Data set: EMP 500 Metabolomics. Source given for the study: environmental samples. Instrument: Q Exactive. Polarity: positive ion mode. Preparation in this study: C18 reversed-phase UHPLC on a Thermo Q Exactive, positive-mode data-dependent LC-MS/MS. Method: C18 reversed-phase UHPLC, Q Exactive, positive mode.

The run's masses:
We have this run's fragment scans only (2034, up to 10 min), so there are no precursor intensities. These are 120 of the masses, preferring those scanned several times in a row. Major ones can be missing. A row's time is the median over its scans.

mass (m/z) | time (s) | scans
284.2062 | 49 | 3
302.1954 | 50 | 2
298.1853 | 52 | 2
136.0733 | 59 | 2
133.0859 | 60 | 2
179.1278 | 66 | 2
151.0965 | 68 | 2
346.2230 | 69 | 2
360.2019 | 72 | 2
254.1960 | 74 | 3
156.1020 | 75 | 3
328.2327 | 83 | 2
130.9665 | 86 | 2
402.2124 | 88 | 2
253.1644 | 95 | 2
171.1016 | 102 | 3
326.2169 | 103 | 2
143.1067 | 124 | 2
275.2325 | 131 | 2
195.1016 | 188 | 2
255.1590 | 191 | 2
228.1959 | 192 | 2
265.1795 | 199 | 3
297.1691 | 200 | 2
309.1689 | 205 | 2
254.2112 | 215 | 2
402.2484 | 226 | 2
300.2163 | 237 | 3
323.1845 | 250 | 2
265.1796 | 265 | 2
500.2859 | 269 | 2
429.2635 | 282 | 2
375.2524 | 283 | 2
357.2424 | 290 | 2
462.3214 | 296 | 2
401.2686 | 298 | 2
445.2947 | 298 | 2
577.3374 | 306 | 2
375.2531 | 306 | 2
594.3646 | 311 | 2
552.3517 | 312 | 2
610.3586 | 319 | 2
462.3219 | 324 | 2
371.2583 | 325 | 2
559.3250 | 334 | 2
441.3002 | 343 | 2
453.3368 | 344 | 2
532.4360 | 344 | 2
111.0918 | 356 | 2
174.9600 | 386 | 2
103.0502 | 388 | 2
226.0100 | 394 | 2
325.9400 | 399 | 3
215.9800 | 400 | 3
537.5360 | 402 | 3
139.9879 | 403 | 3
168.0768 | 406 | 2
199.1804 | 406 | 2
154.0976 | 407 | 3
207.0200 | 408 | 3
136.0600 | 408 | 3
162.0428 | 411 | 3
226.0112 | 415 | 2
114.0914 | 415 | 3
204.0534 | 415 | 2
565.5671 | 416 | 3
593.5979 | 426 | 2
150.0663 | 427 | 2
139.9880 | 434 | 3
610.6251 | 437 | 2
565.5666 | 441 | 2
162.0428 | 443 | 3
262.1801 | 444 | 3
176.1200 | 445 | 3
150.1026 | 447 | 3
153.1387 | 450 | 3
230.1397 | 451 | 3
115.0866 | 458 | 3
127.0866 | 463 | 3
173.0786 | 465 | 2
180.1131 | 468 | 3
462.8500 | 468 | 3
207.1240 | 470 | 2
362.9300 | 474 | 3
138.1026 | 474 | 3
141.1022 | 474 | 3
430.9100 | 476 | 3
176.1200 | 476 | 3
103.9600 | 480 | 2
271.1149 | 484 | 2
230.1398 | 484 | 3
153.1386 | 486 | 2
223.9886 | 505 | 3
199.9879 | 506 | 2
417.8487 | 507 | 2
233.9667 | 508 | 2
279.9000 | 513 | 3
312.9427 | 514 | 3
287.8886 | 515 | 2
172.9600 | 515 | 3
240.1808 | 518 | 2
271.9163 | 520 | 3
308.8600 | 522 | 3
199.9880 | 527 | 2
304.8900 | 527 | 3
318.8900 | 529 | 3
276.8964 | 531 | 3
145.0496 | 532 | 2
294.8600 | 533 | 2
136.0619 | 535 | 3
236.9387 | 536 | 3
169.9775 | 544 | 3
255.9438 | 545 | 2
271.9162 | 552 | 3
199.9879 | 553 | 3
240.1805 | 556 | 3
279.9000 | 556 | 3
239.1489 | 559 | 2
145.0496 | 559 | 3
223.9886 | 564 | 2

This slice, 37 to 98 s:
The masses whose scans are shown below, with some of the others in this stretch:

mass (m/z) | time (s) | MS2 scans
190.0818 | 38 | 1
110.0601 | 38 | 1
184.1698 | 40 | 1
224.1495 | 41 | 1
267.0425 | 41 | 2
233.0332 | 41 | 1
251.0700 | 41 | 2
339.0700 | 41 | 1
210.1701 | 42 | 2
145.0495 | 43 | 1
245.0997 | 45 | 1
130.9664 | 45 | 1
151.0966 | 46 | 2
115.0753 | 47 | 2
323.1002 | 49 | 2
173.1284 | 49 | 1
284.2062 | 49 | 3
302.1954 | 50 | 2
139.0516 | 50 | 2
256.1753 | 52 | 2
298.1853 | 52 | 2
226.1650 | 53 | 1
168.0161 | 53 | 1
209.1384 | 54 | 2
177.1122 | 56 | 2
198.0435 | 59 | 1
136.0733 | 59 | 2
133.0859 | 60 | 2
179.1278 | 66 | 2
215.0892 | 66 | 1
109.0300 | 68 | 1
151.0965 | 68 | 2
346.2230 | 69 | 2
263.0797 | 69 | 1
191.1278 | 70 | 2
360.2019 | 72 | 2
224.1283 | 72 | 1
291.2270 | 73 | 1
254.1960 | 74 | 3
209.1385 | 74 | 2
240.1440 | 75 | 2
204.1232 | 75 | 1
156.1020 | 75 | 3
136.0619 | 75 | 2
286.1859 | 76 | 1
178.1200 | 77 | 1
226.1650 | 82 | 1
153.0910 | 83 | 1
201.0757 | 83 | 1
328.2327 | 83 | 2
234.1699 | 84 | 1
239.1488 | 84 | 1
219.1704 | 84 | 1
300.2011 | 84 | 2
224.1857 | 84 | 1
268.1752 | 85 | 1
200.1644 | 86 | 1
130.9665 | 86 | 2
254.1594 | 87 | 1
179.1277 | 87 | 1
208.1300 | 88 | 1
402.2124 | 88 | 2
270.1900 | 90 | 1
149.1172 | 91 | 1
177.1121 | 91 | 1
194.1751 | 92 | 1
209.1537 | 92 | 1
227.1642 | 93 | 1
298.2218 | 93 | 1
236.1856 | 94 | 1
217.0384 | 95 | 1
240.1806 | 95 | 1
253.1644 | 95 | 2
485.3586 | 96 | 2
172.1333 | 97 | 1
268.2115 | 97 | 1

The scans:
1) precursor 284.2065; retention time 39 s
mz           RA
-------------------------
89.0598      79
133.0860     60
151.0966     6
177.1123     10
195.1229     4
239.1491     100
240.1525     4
C12H30NO6+; most likely C12H26O6 as [M+NH4]+. No structure assigned. Class: Organooxygen compounds.
Annotated peaks: 89.0598 C4H9O2+; 133.0860 C6H13O3+; 151.0966 C6H15O4+; 195.1229 C8H19O5+ (C4H11NO lost); 239.1491 C10H23O6+ (C2H7N lost)
Candidates for C12H26O6 [M+NH4]+, with the chance of each: 3,6,9,12,15-Pentaoxaheptadecan-1-ol, CCOCCOCCOCCOCCOCCO, p=0.54; other, p=0.46

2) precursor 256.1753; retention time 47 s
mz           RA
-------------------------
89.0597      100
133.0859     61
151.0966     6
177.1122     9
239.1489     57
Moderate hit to pentaethylene glycol, OCCOCCOCCOCCOCCO; C10H22O6 as [M+NH4]+. The formula is firmer than the structure.
Annotated peaks: 89.0597 C4H9O2+; 133.0859 C6H13O3+; 177.1122 C8H17O4+

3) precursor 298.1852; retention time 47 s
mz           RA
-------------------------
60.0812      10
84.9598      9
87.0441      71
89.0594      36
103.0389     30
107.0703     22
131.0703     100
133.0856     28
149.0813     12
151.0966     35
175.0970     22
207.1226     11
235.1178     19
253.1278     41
C12H28NO7+; most likely C12H24O7 as [M+NH4]+. No structure assigned.
Annotated peaks: 87.0441 C4H7O2+; 89.0594 C4H9O2+; 103.0389 C4H7O3+; 107.0703 C4H11O3+; 131.0703 C6H11O3+; 133.0856 C6H13O3+; 149.0813 C6H13O4+; 151.0966 C6H15O4+; 207.1226 C9H19O5+ (C3H9NO2 lost); 235.1178 C10H19O6+; 253.1278 C10H21O7+ (C2H7N lost)
Candidates for C12H24O7 [M+NH4]+, with the chance of each: CCOC(=O)COCCOCCOCCOCCO, p=0.20; O=CCOCCOCCOCCOCCOCCO, p=0.04; other, p=0.76

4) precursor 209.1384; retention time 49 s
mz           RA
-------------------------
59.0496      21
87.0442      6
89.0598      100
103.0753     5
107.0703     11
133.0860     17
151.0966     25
C9H21O5+; most likely C9H20O5 as [M+H]+. No structure assigned. Class: Organooxygen compounds.
Annotated peaks: 59.0496 C3H7O+; 87.0442 C4H7O2+; 89.0598 C4H9O2+; 103.0753 C5H11O2+; 107.0703 C4H11O3+; 133.0860 C6H13O3+ (C3H8O2 lost); 151.0966 C6H15O4+ (C3H6O lost)
Candidates for C9H20O5 [M+H]+, with the chance of each: 2-[2-[2-(2-hydroxyethoxy)ethoxy]ethoxy]propan-1-ol, CC(CO)OCCOCCOCCO (in silico), p=0.16; COCCOCCOCCOCCO, p=0.06; other, p=0.78

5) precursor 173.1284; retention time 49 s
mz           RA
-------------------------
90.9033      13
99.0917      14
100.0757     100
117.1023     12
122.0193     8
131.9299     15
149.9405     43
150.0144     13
[M+H]+ of C8H16N2O2; best candidate, uncertain: N-[2-(propanoylamino)ethyl]propanamide, CCC(=O)NCCNC(=O)CC. Class: Carboxylic acids and derivatives.
Annotated peaks: 99.0917 C5H11N2+ (C3H6O2 lost); 100.0757 C5H10NO+ (C3H7NO lost); 117.1023 C5H13N2O+ (C3H4O lost)
Candidates for C8H16N2O2 [M+H]+, with the chance of each: N-[2-(propanoylamino)ethyl]propanamide, CCC(=O)NCCNC(=O)CC, p=0.63; other, p=0.37

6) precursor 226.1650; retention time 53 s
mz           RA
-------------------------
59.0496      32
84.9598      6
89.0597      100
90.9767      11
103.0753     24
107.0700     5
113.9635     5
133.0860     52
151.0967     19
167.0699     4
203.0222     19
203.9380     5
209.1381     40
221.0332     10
Appears at about the same time as scan 4, and the two masses fit one molecule, C9H20O5, as [M+H]+ there and [M+NH4]+ here. The ion is then C9H24NO5+.
Annotated peaks: 59.0496 C3H7O+; 89.0597 C4H9O2+; 103.0753 C5H11O2+; 107.0700 C4H11O3+; 133.0860 C6H13O3+; 151.0967 C6H15O4+ (C3H9NO lost); 209.1381 C9H21O5+ (NH3 lost)
Candidates for C9H20O5 [M+NH4]+, with the chance of each: COCCOCCOCCOCCO, p=0.45; 3-[2-[2-(2-hydroxyethoxy)ethoxy]ethoxy]propan-1-ol, OCCCOCCOCCOCCO (in silico), p=0.05; 1-[2-[2-(2-hydroxyethoxy)ethoxy]ethoxy]propan-2-ol, CC(O)COCCOCCOCCO (in silico), p=0.03; other, p=0.47

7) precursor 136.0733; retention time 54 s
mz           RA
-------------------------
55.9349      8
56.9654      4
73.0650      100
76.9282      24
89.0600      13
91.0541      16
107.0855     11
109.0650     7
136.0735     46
The ion is C6H11NNaO+. Another ion of the same compound would help confirm this.
Annotated peaks: 73.0650 C4H9O+ (C2H2NNa lost); 136.0735 C6H11NNaO+ precursor

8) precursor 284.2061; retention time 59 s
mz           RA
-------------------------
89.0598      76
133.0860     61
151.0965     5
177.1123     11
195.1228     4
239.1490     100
C12H30NO6+; most likely C12H26O6 as [M+NH4]+. No structure assigned. Class: Organooxygen compounds.
Annotated peaks: 89.0598 C4H9O2+; 133.0860 C6H13O3+; 151.0965 C6H15O4+; 195.1228 C8H19O5+ (C4H11NO lost); 239.1490 C10H23O6+ (C2H7N lost)
Candidates for C12H26O6 [M+NH4]+, with the chance of each: 3,6,9,12,15-Pentaoxaheptadecan-1-ol, CCOCCOCCOCCOCCOCCO, p=0.54; other, p=0.46

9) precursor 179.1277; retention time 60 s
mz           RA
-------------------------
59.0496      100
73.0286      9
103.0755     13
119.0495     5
C8H19O4+; most likely C8H18O4 as [M+H]+. No structure assigned. Class: Organooxygen compounds.
Annotated peaks: 59.0496 C3H7O+; 73.0286 C3H5O2+; 103.0755 C5H11O2+ (C3H8O2 lost)

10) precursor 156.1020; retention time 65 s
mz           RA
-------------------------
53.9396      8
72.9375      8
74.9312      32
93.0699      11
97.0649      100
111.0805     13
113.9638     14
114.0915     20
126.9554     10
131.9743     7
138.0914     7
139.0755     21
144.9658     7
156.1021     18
The ion is C8H14NO2+.
Annotated peaks: 93.0699 C7H9+ (CH5NO2 lost); 97.0649 C6H9O+ (C2H5NO lost); 111.0805 C7H11O+ (CH3NO lost); 114.0915 C6H12NO+ (C2H2O lost); 138.0914 C8H12NO+ (H2O lost); 139.0755 C8H11O2+ (NH3 lost); 156.1021 C8H14NO2+ precursor

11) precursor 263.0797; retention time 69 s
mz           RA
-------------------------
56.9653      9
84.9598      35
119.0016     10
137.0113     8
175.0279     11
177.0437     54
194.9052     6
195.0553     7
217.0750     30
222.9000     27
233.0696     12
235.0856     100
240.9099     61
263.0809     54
Losses from the precursor: CO to 235.0856, CH2O to 233.0696, CH2O2 to 217.0750. No confident formula. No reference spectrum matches.

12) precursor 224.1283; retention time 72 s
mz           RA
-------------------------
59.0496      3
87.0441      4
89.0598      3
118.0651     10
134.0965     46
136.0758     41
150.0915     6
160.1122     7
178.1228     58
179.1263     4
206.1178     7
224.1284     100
The ion is C12H18NO3+.
Annotated peaks: 59.0496 C3H7O+; 87.0441 C4H7O2+; 118.0651 C8H8N+; 134.0965 C9H12N+ (C3H6O3 lost); 136.0758 C8H10NO+ (C4H8O2 lost); 150.0915 C9H12NO+ (C3H6O2 lost); 160.1122 C11H14N+ (CH2O2 + H2O lost); 178.1228 C11H16NO+ (CH2O2 lost); 206.1178 C12H16NO2+ (H2O lost); 224.1284 C12H18NO3+ precursor

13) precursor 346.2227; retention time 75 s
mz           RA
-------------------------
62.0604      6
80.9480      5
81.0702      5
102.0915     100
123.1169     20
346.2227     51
C17H32NO6+; most likely C17H31NO6 as [M+H]+. No structure assigned.
Annotated peaks: 62.0604 C2H8NO+; 81.0702 C6H9+; 102.0915 C5H12NO+; 123.1169 C9H15+; 346.2227 C17H32NO6+ precursor
Candidates for C17H31NO6 [M+H]+, with the chance of each: CC1(C)CC(OC(=O)CCC(=O)OCCO)CC(C)(C)N1CCO (in silico), p=0.16; CC1(C)CC(OCCOC(=O)CCC(=O)O)CC(C)(C)N1CCO (in silico), p=0.05; other, p=0.79

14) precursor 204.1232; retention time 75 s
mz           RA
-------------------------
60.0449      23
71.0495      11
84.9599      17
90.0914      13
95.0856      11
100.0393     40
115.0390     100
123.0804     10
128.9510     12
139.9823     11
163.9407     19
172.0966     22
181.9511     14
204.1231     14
The ion is C9H18NO4+.
Annotated peaks: 60.0449 C2H6NO+; 71.0495 C4H7O+; 90.0914 C4H12NO+; 95.0856 C7H11+; 100.0393 C4H6NO2+; 115.0390 C5H7O3+ (C4H11NO lost); 123.0804 C8H11O+; 172.0966 C8H14NO3+ (CH4O lost); 204.1231 C9H18NO4+ precursor

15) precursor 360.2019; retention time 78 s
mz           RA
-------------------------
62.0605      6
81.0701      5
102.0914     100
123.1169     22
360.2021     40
C17H30NO7+; most likely C17H29NO7 as [M+H]+. No structure assigned.
Annotated peaks: 62.0605 C2H8NO+; 81.0701 C6H9+; 102.0914 C5H12NO+; 123.1169 C9H15+; 360.2021 C17H30NO7+ precursor
Candidates for C17H29NO7 [M+H]+, with the chance of each: CC1(C)CC(OC(=O)CC(CC(=O)O)C(=O)O)CC(C)(C)N1CCO (in silico), p=0.13; other, p=0.87

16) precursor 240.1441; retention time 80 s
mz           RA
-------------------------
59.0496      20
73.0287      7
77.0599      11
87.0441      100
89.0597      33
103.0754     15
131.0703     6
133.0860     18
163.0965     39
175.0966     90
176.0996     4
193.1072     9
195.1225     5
The ion is C9H22NO6+.
Annotated peaks: 59.0496 C3H7O+; 73.0287 C3H5O2+; 77.0599 C3H9O2+; 87.0441 C4H7O2+; 89.0597 C4H9O2+; 103.0754 C5H11O2+; 131.0703 C6H11O3+; 133.0860 C6H13O3+; 163.0965 C7H15O4+ (C2H7NO2 lost); 175.0966 C8H15O4+; 193.1072 C8H17O5+ (CH5NO lost); 195.1225 C8H19O5+ (CH3NO lost)

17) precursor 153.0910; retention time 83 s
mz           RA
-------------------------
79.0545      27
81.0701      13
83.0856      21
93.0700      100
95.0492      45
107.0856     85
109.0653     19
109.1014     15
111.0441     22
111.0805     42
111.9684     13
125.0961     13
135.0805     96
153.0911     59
The ion is C9H13O2+.
Annotated peaks: 79.0545 C6H7+ (C3H6O2 lost); 81.0701 C6H9+ (C3H4O2 lost); 83.0856 C6H11+ (C3H2O2 lost); 93.0700 C7H9+ (C2H4O2 lost); 95.0492 C6H7O+ (C3H6O lost); 107.0856 C8H11+ (CH2O2 lost); 109.0653 C7H9O+ (C2H4O lost); 109.1014 C8H13+ (CO2 lost); 111.0441 C6H7O2+ (C3H6 lost); 111.0805 C7H11O+ (C2H2O lost); 125.0961 C8H13O+ (CO lost); 135.0805 C9H11O+ (H2O lost); 153.0911 C9H13O2+ precursor

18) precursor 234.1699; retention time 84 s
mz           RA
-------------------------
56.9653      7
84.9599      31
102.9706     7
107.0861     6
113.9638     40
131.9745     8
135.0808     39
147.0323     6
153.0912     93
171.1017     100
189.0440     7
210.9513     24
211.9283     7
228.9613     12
C11H24NO4+; most likely C11H20O4 as [M+NH4]+. No structure assigned.
Annotated peaks: 107.0861 C8H11+; 135.0808 C9H11O+; 153.0912 C9H13O2+; 171.1017 C9H15O3+

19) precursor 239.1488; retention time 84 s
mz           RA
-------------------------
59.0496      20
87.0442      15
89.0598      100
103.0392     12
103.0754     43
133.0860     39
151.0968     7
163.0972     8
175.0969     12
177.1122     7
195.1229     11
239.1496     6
C10H23O6+; most likely C10H22O6 as [M+H]+. No structure assigned. Class: Organooxygen compounds.
Annotated peaks: 59.0496 C3H7O+; 87.0442 C4H7O2+; 89.0598 C4H9O2+; 103.0392 C4H7O3+; 103.0754 C5H11O2+; 133.0860 C6H13O3+; 151.0968 C6H15O4+ (C4H8O2 lost); 163.0972 C7H15O4+ (C3H8O2 lost); 175.0969 C8H15O4+; 177.1122 C8H17O4+ (C2H6O2 lost); 195.1229 C8H19O5+ (C2H4O lost); 239.1496 C10H23O6+ precursor

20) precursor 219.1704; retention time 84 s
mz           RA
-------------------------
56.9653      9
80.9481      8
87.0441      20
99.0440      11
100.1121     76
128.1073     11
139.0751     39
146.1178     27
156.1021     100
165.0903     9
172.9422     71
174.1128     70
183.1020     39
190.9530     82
C10H23N2O3+; most likely C10H19NO3 as [M+NH4]+. No structure assigned. A better scan would help confirm this.
Annotated peaks: 87.0441 C4H7O2+; 99.0440 C5H7O2+; 100.1121 C6H14N+; 128.1073 C7H14NO+ (C3H9NO2 lost); 146.1178 C7H16NO2+ (C3H7NO lost); 156.1021 C8H14NO2+; 174.1128 C8H16NO3+ (C2H7N lost)

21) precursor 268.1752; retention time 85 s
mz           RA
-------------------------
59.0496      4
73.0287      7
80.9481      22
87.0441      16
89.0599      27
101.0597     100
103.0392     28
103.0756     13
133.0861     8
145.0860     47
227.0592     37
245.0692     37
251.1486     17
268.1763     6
C11H26NO6+; most likely C11H22O6 as [M+NH4]+. No structure assigned.
Annotated peaks: 59.0496 C3H7O+; 73.0287 C3H5O2+; 87.0441 C4H7O2+; 89.0599 C4H9O2+; 101.0597 C5H9O2+; 103.0392 C4H7O3+; 103.0756 C5H11O2+; 133.0861 C6H13O3+; 145.0860 C7H13O3+; 251.1486 C11H23O6+ (NH3 lost); 268.1763 C11H26NO6+ precursor

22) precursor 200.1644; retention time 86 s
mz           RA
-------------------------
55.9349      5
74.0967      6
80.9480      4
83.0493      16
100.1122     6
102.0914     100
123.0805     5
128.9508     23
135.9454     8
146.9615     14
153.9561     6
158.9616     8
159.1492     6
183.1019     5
The ion is C11H22NO2+.
Annotated peaks: 83.0493 C5H7O+; 123.0805 C8H11O+

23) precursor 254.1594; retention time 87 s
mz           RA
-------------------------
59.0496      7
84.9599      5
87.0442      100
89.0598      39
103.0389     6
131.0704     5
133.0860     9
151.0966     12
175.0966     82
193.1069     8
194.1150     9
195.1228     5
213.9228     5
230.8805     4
C10H24NO6+; most likely C10H20O6 as [M+NH4]+. No structure assigned.
Annotated peaks: 59.0496 C3H7O+; 87.0442 C4H7O2+; 89.0598 C4H9O2+; 103.0389 C4H7O3+; 131.0704 C6H11O3+; 133.0860 C6H13O3+; 151.0966 C6H15O4+; 175.0966 C8H15O4+; 193.1069 C8H17O5+ (C2H7NO lost); 195.1228 C8H19O5+ (C2H5NO lost)
Candidates for C10H20O6 [M+NH4]+, with the chance of each: O=CCOCCOCCOCCOCCO, p=0.25; OCCOCCOCCOCC1OCCO1 (in silico), p=0.09; other, p=0.66

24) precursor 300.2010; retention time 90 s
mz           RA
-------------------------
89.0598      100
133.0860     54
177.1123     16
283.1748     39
Best structure, with high confidence: Hexaethylene glycol, OCCOCCOCCOCCOCCOCCO (C12H26O7, [M+NH4]+). Class: Organooxygen compounds.
Annotated peaks: 89.0598 C4H9O2+ (piece *CCOCCO); 133.0860 C6H13O3+ (piece *CCOCCOCCO); 283.1748 C12H27O7+ (NH3 lost)
Candidates for C12H26O7 [M+NH4]+, with the chance of each: Hexaethylene glycol, OCCOCCOCCOCCOCCOCCO, p=0.95; other, p=0.05

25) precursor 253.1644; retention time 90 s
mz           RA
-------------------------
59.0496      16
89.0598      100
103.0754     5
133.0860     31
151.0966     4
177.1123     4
The ion is C11H25O6+. Class: Organooxygen compounds.
Annotated peaks: 59.0496 C3H7O+; 89.0598 C4H9O2+; 103.0754 C5H11O2+; 133.0860 C6H13O3+; 151.0966 C6H15O4+; 177.1123 C8H17O4+ (C3H8O2 lost)

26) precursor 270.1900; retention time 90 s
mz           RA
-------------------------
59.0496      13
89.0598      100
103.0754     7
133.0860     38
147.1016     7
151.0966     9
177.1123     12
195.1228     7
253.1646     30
C11H28NO6+; most likely C11H24O6 as [M+NH4]+. No structure assigned. Class: Organooxygen compounds.
Annotated peaks: 59.0496 C3H7O+; 89.0598 C4H9O2+; 103.0754 C5H11O2+; 133.0860 C6H13O3+; 147.1016 C7H15O3+; 151.0966 C6H15O4+; 177.1123 C8H17O4+; 195.1228 C8H19O5+ (C3H9NO lost); 253.1646 C11H25O6+ (NH3 lost)
Candidates for C11H24O6 [M+NH4]+, with the chance of each: CC(CO)OCCOCCOCCOCCO (in silico), p=0.10; CC(O)COCCOCCOCCOCCO, p=0.10; 2,5,8,11,14-Pentaoxahexadecan-16-ol, COCCOCCOCCOCCOCCO, p=0.07; other, p=0.73

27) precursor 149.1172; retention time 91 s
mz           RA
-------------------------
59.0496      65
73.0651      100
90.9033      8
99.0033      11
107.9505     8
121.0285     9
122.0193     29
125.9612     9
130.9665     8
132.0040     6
C7H17O3+; most likely C7H16O3 as [M+H]+. No structure assigned. Class: Organooxygen compounds.
Annotated peaks: 59.0496 C3H7O+ (C4H10O2 lost); 73.0651 C4H9O+ (C3H8O2 lost)

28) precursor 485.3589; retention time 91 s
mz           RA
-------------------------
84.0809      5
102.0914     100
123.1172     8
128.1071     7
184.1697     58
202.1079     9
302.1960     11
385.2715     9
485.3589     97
C26H49N2O6+; most likely C26H48N2O6 as [M+H]+. No structure assigned. Class: Piperidines.
Annotated peaks: 84.0809 C5H10N+; 102.0914 C5H12NO+; 123.1172 C9H15+; 128.1071 C7H14NO+; 184.1697 C11H22NO+; 202.1079 C9H16NO4+; 302.1960 C15H28NO5+; 385.2715 C20H37N2O5+; 485.3589 C26H49N2O6+ precursor
Candidates for C26H48N2O6 [M+H]+, with the chance of each: CC1(C)CC(OC(=O)CCC(=O)OC2CC(C)(C)N(CCO)C(C)(C)C2)CC(C)(C)N1CCO, p=0.49; CCON1C(C)(C)CC(OC(=O)CCC(=O)OC2CC(C)(C)N(OCC)C(C)(C)C2)CC1(C)C, p=0.05; other, p=0.46

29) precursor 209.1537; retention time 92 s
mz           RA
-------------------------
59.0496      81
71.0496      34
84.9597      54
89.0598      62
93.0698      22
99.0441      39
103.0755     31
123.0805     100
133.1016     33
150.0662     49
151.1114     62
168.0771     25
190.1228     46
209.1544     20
The ion is C13H21O2+.
Annotated peaks: 59.0496 C3H7O+; 71.0496 C4H7O+; 93.0698 C7H9+; 99.0441 C5H7O2+; 103.0755 C5H11O2+; 123.0805 C8H11O+ (C5H10O lost); 133.1016 C10H13+ (C3H8O2 lost); 151.1114 C10H15O+ (C3H6O lost); 209.1544 C13H21O2+ precursor
Candidates for C13H20O2 [M+H]+, with the chance of each: CC(=O)C=CC12OC1(C)CCCC2(C)C, p=0.46; hydroxy-beta-ionone, CC(=O)C=CC1=C(C)CC(O)CC1(C)C, p=0.05; other, p=0.49

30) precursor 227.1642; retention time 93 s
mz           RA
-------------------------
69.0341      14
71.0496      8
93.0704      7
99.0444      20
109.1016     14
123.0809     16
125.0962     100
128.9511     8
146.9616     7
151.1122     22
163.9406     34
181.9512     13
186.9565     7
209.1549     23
C13H23O3+; most likely C13H22O3 as [M+H]+. No structure assigned.
Annotated peaks: 69.0341 C4H5O+; 71.0496 C4H7O+; 93.0704 C7H9+; 99.0444 C5H7O2+; 109.1016 C8H13+; 123.0809 C8H11O+; 125.0962 C8H13O+; 151.1122 C10H15O+ (C3H8O2 lost); 209.1549 C13H21O2+ (H2O lost)

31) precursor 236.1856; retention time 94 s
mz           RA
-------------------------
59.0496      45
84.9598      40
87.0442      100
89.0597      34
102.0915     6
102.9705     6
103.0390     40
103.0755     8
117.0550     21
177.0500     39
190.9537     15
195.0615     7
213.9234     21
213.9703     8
The ion is C11H26NO4+.
Annotated peaks: 59.0496 C3H7O+; 87.0442 C4H7O2+; 89.0597 C4H9O2+; 102.0915 C5H12NO+; 103.0390 C4H7O3+; 103.0755 C5H11O2+; 117.0550 C5H9O3+

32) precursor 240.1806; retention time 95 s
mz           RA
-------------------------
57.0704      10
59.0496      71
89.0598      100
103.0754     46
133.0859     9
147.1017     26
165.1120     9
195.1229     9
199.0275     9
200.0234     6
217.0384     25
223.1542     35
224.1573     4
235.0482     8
Best structure, with high confidence: Tetraglyme, COCCOCCOCCOCCOC (C10H22O5, [M+NH4]+). Class: Organooxygen compounds.
Annotated peaks: 57.0704 C4H9+; 59.0496 C3H7O+; 89.0598 C4H9O2+ (piece *COCCOC); 103.0754 C5H11O2+ (piece *CCOCCOC); 147.1017 C7H15O3+ (piece *CCOCCOCCOC); 165.1120 C7H17O4+ (piece *OCCOCCOCCOC); 195.1229 C8H19O5+ (C2H7N lost); 223.1542 C10H23O5+ (NH3 lost)
Candidates for C10H22O5 [M+NH4]+, with the chance of each: Tetraglyme, COCCOCCOCCOCCOC, p=0.90; other, p=0.10

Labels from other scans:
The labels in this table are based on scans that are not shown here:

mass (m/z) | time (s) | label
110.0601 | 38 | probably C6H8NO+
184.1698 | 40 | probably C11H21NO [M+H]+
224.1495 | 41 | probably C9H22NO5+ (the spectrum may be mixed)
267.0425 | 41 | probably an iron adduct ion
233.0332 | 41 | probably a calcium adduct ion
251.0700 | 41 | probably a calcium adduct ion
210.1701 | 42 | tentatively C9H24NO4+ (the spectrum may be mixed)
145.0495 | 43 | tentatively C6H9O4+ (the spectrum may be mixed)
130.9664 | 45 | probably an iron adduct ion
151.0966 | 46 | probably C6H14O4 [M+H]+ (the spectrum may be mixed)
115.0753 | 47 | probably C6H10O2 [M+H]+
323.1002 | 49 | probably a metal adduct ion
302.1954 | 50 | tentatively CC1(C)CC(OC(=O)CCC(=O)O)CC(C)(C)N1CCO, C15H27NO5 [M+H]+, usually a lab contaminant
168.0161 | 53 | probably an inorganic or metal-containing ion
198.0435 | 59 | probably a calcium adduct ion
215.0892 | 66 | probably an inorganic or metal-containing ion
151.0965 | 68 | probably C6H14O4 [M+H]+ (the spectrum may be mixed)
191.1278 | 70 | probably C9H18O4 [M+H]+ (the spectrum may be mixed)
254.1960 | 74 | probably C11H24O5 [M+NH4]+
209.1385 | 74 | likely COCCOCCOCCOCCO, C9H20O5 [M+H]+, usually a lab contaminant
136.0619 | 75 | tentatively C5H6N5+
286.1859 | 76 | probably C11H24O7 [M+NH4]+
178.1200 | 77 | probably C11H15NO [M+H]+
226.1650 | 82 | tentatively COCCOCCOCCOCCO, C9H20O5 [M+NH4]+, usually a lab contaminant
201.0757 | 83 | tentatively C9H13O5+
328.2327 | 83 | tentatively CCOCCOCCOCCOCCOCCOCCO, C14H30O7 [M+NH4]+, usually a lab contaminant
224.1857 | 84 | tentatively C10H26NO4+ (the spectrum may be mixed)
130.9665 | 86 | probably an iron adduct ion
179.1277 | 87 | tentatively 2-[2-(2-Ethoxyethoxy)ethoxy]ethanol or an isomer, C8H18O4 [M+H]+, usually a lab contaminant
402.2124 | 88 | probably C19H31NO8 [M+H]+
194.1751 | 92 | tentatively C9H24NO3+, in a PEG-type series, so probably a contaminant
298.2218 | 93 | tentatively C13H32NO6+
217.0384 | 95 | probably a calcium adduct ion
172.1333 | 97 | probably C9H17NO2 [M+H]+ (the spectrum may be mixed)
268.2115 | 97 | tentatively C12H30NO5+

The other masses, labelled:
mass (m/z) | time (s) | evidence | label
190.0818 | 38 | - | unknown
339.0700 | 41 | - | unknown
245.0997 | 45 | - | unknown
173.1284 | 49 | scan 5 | tentatively N-[2-(propanoylamino)ethyl]propanamide, C8H16N2O2 [M+H]+, usually a lab contaminant
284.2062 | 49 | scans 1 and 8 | probably C12H26O6 [M+NH4]+
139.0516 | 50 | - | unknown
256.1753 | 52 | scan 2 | tentatively pentaethylene glycol or an isomer, C10H22O6 [M+NH4]+, usually a lab contaminant
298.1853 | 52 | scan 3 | probably C12H24O7 [M+NH4]+
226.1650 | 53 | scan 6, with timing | probably [M+NH4]+ of the molecule that gives 209.1384 (C9H20O5)
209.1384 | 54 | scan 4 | probably C9H20O5 [M+H]+
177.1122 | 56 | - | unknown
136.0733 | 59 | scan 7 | probably C6H11NNaO+
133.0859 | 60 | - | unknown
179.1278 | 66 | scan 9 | probably C8H18O4 [M+H]+
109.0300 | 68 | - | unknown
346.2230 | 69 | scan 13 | probably C17H31NO6 [M+H]+
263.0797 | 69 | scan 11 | unknown
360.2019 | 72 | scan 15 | probably C17H29NO7 [M+H]+
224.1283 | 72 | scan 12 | C12H18NO3+
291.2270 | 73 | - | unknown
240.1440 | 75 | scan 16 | C9H22NO6+
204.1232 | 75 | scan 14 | C9H18NO4+
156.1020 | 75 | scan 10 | C8H14NO2+
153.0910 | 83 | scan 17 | C9H13O2+
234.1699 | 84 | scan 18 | probably C11H20O4 [M+NH4]+
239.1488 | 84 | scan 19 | probably C10H22O6 [M+H]+
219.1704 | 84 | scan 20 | probably C10H19NO3 [M+NH4]+
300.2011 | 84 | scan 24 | Hexaethylene glycol, C12H26O7 [M+NH4]+, usually a lab contaminant
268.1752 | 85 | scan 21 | probably C11H22O6 [M+NH4]+
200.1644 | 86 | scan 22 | C11H22NO2+
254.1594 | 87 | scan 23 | probably C10H20O6 [M+NH4]+
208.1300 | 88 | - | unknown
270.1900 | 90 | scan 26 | probably C11H24O6 [M+NH4]+
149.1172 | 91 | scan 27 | probably C7H16O3 [M+H]+
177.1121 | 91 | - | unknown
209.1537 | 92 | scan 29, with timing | probably [M+H-H2O]+ of the molecule that gives 227.1642 (C13H22O3)
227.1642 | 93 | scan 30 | probably C13H22O3 [M+H]+
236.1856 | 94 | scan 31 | C11H26NO4+
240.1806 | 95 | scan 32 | Tetraglyme, C10H22O5 [M+NH4]+, usually a lab contaminant
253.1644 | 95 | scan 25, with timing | probably [M+H]+ of the molecule that gives 270.1900 (C11H24O6)
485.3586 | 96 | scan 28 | probably C26H48N2O6 [M+H]+

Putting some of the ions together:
- At 54 s, 2 masses probably come from one molecule, C9H20O5: 209.1384 [M+H]+ and 226.1650 [M+NH4]+.
- At 90 s, 2 masses probably come from one molecule, C11H24O6: 270.1900 [M+NH4]+ and 253.1644 [M+H]+.
- At 93 s, 2 masses probably come from one molecule, C13H22O3: 227.1642 [M+H]+ and 209.1537 [M+H-H2O]+.